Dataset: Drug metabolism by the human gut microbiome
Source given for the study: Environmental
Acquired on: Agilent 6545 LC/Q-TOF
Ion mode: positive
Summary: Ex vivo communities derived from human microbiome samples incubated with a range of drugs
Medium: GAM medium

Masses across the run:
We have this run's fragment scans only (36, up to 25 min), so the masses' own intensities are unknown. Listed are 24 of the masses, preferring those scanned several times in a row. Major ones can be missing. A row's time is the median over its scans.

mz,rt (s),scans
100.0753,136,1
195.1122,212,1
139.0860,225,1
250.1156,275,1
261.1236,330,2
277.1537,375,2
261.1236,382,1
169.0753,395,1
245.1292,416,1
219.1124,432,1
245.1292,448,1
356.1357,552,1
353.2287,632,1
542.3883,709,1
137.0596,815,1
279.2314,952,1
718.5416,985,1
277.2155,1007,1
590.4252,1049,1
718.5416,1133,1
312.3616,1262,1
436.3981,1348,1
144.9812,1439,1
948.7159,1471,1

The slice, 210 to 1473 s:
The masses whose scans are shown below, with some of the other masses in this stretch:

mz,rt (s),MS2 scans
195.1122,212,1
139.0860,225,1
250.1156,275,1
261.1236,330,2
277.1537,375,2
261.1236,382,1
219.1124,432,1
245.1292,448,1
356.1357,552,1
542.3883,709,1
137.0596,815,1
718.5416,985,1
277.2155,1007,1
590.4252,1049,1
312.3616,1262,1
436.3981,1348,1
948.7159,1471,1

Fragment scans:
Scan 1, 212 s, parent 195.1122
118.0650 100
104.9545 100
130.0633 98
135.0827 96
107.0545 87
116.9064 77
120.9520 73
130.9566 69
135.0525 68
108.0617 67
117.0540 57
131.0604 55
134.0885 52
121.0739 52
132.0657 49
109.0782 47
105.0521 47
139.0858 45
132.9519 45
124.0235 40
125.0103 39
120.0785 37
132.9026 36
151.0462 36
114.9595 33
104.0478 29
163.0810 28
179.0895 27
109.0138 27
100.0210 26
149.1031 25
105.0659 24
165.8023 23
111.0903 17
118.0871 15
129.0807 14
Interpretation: Losses from the precursor: C3H9NO2 to 104.0478. Assigned ions: 130.0633 C9H8N+, 118.0650 C8H8N+. Likely formula C10H14N2O2 ([M+H]+, ion C10H15N2O2+). Much of the strong signal is not assigned to this ion.

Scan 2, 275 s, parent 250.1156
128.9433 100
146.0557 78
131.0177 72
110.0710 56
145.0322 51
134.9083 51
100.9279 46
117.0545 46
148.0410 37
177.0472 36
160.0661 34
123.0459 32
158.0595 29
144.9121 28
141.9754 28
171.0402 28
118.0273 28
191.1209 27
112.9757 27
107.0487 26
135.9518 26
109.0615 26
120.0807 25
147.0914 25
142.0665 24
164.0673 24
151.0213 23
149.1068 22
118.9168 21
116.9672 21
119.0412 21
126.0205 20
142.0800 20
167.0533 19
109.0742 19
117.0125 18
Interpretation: Ion formula probably C10H17N3NaO3+. Another ion of the same compound would help confirm this. Much of the strong signal is not assigned to this ion.

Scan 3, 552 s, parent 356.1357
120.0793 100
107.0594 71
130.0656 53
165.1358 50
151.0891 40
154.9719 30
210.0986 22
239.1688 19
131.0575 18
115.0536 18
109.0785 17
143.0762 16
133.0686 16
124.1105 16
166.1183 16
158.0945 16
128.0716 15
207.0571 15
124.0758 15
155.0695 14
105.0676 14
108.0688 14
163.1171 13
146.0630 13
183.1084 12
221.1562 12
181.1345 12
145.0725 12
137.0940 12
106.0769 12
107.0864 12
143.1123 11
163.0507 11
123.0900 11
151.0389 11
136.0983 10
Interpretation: Small ions: 130.0656 C9H8N+, 115.0536 C9H7+, 107.0864 C8H11+. Commonly read as 130.0656 (indole methylene), though other structures fit.

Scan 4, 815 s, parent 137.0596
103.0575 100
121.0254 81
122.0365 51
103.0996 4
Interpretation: Likely formula C8H8O2 ([M+H]+, ion C8H9O2+). Much of the strong signal is not assigned to this ion.

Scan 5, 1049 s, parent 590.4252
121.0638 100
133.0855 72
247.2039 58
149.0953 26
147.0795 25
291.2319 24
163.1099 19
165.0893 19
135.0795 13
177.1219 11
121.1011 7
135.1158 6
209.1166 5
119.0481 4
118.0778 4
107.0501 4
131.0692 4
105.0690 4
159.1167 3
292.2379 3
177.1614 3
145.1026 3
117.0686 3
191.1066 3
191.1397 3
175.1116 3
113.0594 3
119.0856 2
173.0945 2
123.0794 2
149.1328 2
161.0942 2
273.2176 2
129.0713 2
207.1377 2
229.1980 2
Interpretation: [M+NH4]+ of C31H56O9; best candidate, uncertain: CCCCCCCCCc1ccc(OCCOCCOCCOCCOCCOCCOCCOCCO)cc1.
Ranked candidates for C31H56O9 [M+NH4]+:
  67% CCCCCCCCCc1ccc(OCCOCCOCCOCCOCCOCCOCCOCCO)cc1
  33% none of these

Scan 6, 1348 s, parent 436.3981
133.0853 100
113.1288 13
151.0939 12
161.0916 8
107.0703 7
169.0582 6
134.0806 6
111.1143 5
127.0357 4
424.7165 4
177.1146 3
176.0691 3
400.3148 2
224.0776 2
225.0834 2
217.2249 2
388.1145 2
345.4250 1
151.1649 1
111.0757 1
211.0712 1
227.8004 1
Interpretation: Small ions: 134.0806 C5H12NO3+, 107.0703 C4H11O3+.

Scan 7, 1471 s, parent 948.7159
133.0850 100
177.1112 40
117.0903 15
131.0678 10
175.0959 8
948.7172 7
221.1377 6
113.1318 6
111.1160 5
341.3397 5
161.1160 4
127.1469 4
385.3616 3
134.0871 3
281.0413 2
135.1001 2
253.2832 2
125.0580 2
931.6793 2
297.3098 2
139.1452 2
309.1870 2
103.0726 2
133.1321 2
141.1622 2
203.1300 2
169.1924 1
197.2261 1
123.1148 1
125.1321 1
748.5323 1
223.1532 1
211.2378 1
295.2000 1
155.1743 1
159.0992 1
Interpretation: Assigned product ions: 221.1377 C10H21O5+, 177.1112 C8H17O4+, 175.0959 C8H15O4+, 133.0850 C6H13O3+, 117.0903 C6H13O2+, 113.1318 C8H17+. [M+NH4]+ of C48H98O16; a weak lead is CCCCCCCCCCCCCCCCCCOCCOCCOCCOCCOCCOCCOCCOCCOCCOCCOCCOCCOCCOCCOCCO or something close to it. Class: Organooxygen compounds.

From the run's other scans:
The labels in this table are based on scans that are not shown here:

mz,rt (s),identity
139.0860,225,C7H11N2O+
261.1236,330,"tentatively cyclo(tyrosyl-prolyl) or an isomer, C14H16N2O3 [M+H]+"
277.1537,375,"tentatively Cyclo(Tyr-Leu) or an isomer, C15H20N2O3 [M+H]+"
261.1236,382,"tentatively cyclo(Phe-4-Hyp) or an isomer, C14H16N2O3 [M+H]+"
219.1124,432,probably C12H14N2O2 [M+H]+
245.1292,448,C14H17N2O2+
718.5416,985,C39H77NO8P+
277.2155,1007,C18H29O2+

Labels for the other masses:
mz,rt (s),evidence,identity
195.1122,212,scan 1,probably C10H14N2O2 [M+H]+ (the spectrum may be mixed)
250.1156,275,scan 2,tentatively C10H17N3NaO3+ (the spectrum may be mixed)
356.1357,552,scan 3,not assigned
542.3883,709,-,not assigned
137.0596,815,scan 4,probably C8H8O2 [M+H]+ (the spectrum may be mixed)
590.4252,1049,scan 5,"tentatively CCCCCCCCCc1ccc(OCCOCCOCCOCCOCCOCCOCCOCCO)cc1, C31H56O9 [M+NH4]+, usually a lab contaminant"
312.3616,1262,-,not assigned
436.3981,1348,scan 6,not assigned
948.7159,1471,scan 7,"tentatively CCCCCCCCCCCCCCCCCCOCCOCCOCCOCCOCCOCCOCCOCCOCCOCCOCCOCCOCCOCCOCCO or an isomer, C48H98O16 [M+NH4]+, usually a lab contaminant"